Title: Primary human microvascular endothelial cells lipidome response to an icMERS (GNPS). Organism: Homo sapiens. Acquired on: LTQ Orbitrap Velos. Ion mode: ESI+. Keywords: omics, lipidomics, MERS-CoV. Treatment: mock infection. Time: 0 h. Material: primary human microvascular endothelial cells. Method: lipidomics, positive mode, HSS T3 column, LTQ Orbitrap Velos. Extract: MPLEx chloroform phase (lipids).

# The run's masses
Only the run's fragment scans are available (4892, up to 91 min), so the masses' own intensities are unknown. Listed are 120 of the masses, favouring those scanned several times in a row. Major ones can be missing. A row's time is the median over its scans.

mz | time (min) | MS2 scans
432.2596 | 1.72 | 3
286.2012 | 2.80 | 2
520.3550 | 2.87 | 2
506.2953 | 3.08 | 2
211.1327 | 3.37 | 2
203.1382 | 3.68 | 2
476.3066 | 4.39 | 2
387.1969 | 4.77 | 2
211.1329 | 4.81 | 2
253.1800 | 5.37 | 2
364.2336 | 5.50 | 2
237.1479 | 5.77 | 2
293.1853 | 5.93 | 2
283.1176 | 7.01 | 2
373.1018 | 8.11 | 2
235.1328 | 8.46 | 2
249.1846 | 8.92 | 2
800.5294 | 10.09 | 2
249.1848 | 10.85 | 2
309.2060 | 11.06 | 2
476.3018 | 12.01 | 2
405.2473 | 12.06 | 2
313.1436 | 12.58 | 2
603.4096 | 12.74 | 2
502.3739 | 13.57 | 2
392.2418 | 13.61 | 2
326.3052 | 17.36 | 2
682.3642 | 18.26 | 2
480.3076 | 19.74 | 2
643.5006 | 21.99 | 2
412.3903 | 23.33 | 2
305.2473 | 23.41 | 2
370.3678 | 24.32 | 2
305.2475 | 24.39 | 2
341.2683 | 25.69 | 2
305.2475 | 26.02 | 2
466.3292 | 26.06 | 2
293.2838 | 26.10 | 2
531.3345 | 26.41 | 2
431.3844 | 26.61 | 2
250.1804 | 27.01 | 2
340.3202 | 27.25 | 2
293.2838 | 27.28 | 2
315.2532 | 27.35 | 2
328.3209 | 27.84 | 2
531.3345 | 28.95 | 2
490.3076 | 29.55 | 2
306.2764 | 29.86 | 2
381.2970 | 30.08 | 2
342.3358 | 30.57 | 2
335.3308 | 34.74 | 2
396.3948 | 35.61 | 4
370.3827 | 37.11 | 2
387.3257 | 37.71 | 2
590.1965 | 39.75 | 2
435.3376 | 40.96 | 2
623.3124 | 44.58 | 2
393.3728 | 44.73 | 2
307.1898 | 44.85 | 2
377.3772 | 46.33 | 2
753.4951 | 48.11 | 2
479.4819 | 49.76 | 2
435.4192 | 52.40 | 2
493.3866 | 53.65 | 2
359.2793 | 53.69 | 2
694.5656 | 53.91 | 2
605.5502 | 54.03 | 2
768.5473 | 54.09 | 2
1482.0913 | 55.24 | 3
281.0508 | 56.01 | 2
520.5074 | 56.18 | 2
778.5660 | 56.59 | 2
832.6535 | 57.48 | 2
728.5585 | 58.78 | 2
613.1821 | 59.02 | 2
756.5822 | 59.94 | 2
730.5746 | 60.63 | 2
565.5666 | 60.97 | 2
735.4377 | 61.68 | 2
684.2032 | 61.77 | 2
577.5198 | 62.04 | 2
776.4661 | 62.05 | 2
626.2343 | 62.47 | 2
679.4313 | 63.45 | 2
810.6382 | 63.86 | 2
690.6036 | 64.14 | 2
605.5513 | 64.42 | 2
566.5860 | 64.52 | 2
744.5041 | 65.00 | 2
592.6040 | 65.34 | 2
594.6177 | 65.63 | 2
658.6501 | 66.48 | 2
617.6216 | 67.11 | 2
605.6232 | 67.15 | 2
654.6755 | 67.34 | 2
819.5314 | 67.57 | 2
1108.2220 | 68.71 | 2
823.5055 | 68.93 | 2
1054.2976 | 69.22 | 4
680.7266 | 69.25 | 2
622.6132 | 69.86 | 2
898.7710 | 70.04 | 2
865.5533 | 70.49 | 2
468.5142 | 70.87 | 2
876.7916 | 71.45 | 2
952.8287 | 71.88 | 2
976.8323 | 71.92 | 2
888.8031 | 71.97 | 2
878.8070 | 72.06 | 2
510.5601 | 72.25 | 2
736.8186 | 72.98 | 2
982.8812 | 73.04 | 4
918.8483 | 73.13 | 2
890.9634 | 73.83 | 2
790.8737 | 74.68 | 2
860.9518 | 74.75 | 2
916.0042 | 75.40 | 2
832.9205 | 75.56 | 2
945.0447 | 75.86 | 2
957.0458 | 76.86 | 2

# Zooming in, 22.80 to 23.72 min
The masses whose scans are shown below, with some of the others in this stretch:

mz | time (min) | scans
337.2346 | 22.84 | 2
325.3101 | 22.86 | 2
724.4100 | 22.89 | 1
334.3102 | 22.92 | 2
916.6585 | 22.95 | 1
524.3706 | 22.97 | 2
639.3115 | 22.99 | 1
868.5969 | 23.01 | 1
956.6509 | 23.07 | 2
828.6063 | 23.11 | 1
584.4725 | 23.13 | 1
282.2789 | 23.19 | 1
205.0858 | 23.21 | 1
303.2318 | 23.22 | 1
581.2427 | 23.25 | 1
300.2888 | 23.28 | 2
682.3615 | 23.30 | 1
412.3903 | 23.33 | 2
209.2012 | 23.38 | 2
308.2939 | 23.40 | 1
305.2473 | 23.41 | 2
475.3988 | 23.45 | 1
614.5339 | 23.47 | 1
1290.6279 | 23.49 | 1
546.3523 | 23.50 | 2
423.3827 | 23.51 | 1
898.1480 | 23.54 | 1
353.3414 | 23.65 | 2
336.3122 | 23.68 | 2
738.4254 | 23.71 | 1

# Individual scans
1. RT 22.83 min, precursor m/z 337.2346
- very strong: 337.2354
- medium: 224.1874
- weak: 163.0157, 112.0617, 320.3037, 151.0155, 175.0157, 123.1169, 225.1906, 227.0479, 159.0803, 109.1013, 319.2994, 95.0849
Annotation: Composition C18H34NaO4+; not identified further. Another ion of the same compound would help confirm this.

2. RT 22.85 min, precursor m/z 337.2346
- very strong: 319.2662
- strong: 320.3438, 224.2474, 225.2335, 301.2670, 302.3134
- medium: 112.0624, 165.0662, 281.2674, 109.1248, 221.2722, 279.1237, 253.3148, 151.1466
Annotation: Composition C18H34NaO4+; not identified further. Another ion of the same compound would help confirm this. Some main peaks are unassigned, so the spectrum may be mixed.

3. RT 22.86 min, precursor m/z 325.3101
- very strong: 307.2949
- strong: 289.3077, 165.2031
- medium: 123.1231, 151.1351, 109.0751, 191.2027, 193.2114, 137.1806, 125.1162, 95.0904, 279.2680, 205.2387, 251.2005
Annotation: Composition C21H41O2+; not identified further. A better scan would help confirm this.

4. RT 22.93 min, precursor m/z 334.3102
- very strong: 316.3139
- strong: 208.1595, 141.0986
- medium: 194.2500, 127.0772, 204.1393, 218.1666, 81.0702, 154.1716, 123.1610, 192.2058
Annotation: Composition C22H40NO+; not identified further. A better scan would help confirm this. Some main peaks are unassigned, so the spectrum may be mixed.

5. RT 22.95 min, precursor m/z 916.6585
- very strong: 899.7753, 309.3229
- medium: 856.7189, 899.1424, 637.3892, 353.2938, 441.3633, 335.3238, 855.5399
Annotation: Ion formula probably C46H94NO16+. A better scan would help confirm this. Some main peaks are unassigned, so the spectrum may be mixed.

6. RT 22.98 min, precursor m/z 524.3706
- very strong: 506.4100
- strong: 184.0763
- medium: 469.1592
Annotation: Composition C26H55NO7P+; not identified further. Some main peaks are unassigned, so the spectrum may be mixed.

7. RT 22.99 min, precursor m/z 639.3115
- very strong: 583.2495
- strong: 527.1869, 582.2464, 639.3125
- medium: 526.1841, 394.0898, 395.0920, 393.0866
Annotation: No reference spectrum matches. Formula candidates: C31H47N2O12+, score 0.12. Losses from the precursor: C4H8 to 583.2495.

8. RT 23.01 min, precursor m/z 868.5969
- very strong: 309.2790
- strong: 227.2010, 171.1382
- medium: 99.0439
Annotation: Ion formula probably C44H86NO15+. A better scan would help confirm this. Confidence 0.73.
Annotated peaks: 99.0439 = C5H7O2+; 171.1382 = C10H19O2+; 227.2010 = C14H27O2+; 309.2790 = C20H37O2+
Structure candidates for C44H82O15 [M+NH4]+, most likely first: CCCCCCCCC=CCCCCCCCC(=O)OCCOCCOCCOCCOCCOCCOCCOCCOCCOCCOC(=O)CCCCC(=O)O (in silico), p=0.11; something else, p=0.89

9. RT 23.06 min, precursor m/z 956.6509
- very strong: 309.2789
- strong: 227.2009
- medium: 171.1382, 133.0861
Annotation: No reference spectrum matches. No confident formula. Small ions: 171.1382 C10H19O2+, 133.0861 C6H13O3+.

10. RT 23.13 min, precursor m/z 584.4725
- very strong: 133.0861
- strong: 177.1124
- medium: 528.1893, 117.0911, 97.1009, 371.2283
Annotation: Ion C30H66NO9+, likely [M+NH4]+ of C30H62O9; structure open. Confidence 0.79.
Annotated peaks: 97.1009 = C7H13+; 117.0911 = C6H13O2+; 133.0861 = C6H13O3+; 177.1124 = C8H17O4+; 371.2283 = C16H35O9+
Structure candidates for C30H62O9 [M+NH4]+, most likely first: CCCCCCCCCCCCCCOCCOCCOCCOCCOCCOCCOCCOCCO, p=0.50; something else, p=0.50

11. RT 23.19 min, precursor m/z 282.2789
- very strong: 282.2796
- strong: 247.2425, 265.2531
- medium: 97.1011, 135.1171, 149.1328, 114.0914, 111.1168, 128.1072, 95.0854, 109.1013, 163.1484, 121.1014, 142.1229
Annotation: A weak lead: FA 18:1 amide, C18H35NO, [M+H]+. Confidence 0.53.
Annotated peaks: 95.0854 = C7H11+; 97.1011 = C7H13+; 109.1013 = C8H13+; 111.1168 = C8H15+; 114.0914 = C6H12NO+; 121.1014 = C9H13+; 128.1072 = C7H14NO+; 135.1171 = C10H15+; 142.1229 = C8H16NO+; 149.1328 = C11H17+; 247.2425 = C18H31+; 265.2531 = C18H33O+; 282.2796 = precursor

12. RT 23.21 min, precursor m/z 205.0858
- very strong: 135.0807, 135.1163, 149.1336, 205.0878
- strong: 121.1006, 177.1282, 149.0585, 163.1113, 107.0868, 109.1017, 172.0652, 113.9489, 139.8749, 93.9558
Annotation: Composition C12H13O3+; not identified further. A better scan would help confirm this.

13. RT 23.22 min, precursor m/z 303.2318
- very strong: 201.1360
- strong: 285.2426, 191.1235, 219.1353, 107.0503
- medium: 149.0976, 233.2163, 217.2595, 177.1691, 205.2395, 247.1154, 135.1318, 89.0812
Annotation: Ion formula probably C20H31O2+. A better scan would help confirm this. Some main peaks are unassigned, so the spectrum may be mixed.

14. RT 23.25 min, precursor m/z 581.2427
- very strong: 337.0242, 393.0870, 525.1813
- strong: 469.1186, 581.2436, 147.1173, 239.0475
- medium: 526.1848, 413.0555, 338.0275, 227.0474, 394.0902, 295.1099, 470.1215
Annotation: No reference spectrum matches. No confident formula. Losses from the precursor: C4H8 to 525.1813. Small ions: 147.1173 C11H15+.

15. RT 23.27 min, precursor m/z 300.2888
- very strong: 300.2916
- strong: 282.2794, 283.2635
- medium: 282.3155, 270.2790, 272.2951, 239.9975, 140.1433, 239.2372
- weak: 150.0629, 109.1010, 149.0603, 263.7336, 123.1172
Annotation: [M+H]+ of C18H37NO2; a weak lead is Palmitoylethanolamide, CCCCCCCCCCCCCCCC(=O)NCCO or something close to it. Confidence 0.56. Class: Organonitrogen compounds.
Annotated peaks: 109.1010 = C8H13+; 123.1172 = C9H15+; 140.1433 = C9H18N+; 239.2372 = C16H31O+; 270.2790 = C17H36NO+; 272.2951 = C17H38NO+; 282.2794 = C18H36NO+; 283.2635 = C18H35O2+; 300.2916 = precursor

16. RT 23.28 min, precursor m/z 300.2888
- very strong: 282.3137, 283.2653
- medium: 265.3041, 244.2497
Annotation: Ion formula probably C18H38NO2+. A better scan would help confirm this. Some main peaks are unassigned, so the spectrum may be mixed.

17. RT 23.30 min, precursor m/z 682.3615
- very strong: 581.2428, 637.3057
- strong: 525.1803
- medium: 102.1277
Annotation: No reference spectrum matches. Formula candidates: C35H56NO10S+, score 0.12; C31H56NO15+, score 0.10. Losses from the precursor: C2H7N to 637.3057.

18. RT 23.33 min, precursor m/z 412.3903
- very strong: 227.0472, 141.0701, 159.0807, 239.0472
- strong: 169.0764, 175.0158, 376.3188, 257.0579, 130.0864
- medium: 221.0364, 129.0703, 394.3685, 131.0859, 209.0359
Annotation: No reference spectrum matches. No confident formula. Small ions: 141.0701 C11H9+, 131.0859 C10H11+, 130.0864 C6H12NO2+, 129.0703 C10H9+.

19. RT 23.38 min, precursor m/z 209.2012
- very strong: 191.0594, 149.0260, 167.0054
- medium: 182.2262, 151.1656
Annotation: Composition C13H25N2+; not identified further. A better scan would help confirm this. Some main peaks are unassigned, so the spectrum may be mixed.

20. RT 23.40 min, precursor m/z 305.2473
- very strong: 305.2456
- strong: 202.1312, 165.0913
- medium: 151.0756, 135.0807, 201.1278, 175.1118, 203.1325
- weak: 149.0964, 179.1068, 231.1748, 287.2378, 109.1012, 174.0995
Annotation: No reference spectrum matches. No confident formula. Small ions: 149.0964 C10H13O+, 135.0807 C9H11O+, 109.1012 C8H13+.

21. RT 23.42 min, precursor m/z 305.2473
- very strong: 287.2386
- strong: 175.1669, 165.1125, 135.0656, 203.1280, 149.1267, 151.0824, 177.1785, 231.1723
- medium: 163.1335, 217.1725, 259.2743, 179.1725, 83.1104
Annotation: Composition C20H33O2+; not identified further. Some main peaks are unassigned, so the spectrum may be mixed.

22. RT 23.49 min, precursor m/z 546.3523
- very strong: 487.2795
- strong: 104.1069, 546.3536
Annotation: Probably LPC 18:0, C26H54NO7P, as [M+Na]+. Confidence 0.70.
Annotated peaks: 104.1069 = C5H14NO+; 487.2795 = C23H45NaO7P+; 546.3536 = precursor

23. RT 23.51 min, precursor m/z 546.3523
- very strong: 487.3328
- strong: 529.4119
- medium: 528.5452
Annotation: Composition C26H54NNaO7P+; not identified further. A better scan would help confirm this. Some main peaks are unassigned, so the spectrum may be mixed.

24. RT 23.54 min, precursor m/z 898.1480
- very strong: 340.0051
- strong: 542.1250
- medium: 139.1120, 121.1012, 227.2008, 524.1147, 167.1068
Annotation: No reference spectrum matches. No confident formula. Small ions: 139.1120 C9H15O+, 121.1012 C9H13+.

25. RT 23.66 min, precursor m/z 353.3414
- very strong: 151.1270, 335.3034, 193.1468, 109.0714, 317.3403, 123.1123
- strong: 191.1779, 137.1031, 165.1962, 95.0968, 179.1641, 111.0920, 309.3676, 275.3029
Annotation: Composition C23H45O2+; not identified further. A better scan would help confirm this. Some main peaks are unassigned, so the spectrum may be mixed.

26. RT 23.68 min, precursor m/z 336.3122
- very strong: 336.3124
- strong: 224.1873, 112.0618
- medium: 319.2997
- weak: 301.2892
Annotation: Tentatively CC(C)(C)CC(C)(C)Nc1ncnc(NC(C)(C)CC(C)(C)C)n1 (C19H37N5, [M+H]+). Confidence 0.53.
Annotated peaks: 224.1873 = C11H22N5+; 336.3124 = precursor
Structure candidates for C19H37N5 [M+H]+, most likely first: CC(C)(C)CC(C)(C)Nc1ncnc(NC(C)(C)CC(C)(C)C)n1, p=0.53; 2-N,4-N-bis(2-ethylhexyl)-1,3,5-triazine-2,4-diamine, CCCCC(CC)CNc1ncnc(NCC(CC)CCCC)n1, p=0.06; CCC(C)(C)C(C)(C)Nc1ncnc(NC(C)(C)C(C)(C)CC)n1, p=0.04; something else, p=0.37

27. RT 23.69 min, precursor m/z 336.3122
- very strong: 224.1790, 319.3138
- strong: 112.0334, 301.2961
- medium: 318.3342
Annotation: Composition C19H38N5+; not identified further. A better scan would help confirm this. Some main peaks are unassigned, so the spectrum may be mixed.

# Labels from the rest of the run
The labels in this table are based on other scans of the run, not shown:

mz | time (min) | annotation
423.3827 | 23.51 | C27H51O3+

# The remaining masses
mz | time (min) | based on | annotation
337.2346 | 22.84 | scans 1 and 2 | probably C18H34NaO4+
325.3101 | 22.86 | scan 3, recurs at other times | probably C21H41O2+ (perhaps background, or a peak's tail)
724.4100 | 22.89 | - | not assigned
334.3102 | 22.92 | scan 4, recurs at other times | probably C22H40NO+ (the spectrum may be mixed) (perhaps background, or a peak's tail)
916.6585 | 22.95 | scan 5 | tentatively C46H94NO16+ (the spectrum may be mixed)
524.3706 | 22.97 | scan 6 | probably C26H55NO7P+ (the spectrum may be mixed)
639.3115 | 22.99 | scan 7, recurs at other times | not assigned (perhaps background, or a peak's tail)
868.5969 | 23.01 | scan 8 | tentatively C44H86NO15+
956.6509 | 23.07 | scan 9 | not assigned
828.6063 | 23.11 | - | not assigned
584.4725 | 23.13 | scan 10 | probably C30H62O9 [M+NH4]+
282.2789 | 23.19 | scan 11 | tentatively FA 18:1 amide, C18H35NO [M+H]+, usually a lab contaminant
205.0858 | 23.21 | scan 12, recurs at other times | probably C12H13O3+ (perhaps background, or a peak's tail)
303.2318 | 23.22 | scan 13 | tentatively C20H31O2+ (the spectrum may be mixed)
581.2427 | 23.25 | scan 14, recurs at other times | not assigned (perhaps background, or a peak's tail)
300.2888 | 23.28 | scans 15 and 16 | tentatively Palmitoylethanolamide or an isomer, C18H37NO2 [M+H]+
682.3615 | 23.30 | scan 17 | not assigned
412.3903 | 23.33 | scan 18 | not assigned
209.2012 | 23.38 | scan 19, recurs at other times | probably C13H25N2+ (the spectrum may be mixed) (perhaps background, or a peak's tail)
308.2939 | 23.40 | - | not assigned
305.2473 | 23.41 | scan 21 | probably C20H33O2+ (the spectrum may be mixed)
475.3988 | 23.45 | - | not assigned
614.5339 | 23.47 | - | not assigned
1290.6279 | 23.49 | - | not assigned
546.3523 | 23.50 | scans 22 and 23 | likely LPC 18:0, C26H54NO7P [M+Na]+
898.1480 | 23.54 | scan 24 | not assigned
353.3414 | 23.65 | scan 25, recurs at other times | probably C23H45O2+ (the spectrum may be mixed) (perhaps background, or a peak's tail)
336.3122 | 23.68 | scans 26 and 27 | tentatively CC(C)(C)CC(C)(C)Nc1ncnc(NC(C)(C)CC(C)(C)C)n1, C19H37N5 [M+H]+, usually a lab contaminant
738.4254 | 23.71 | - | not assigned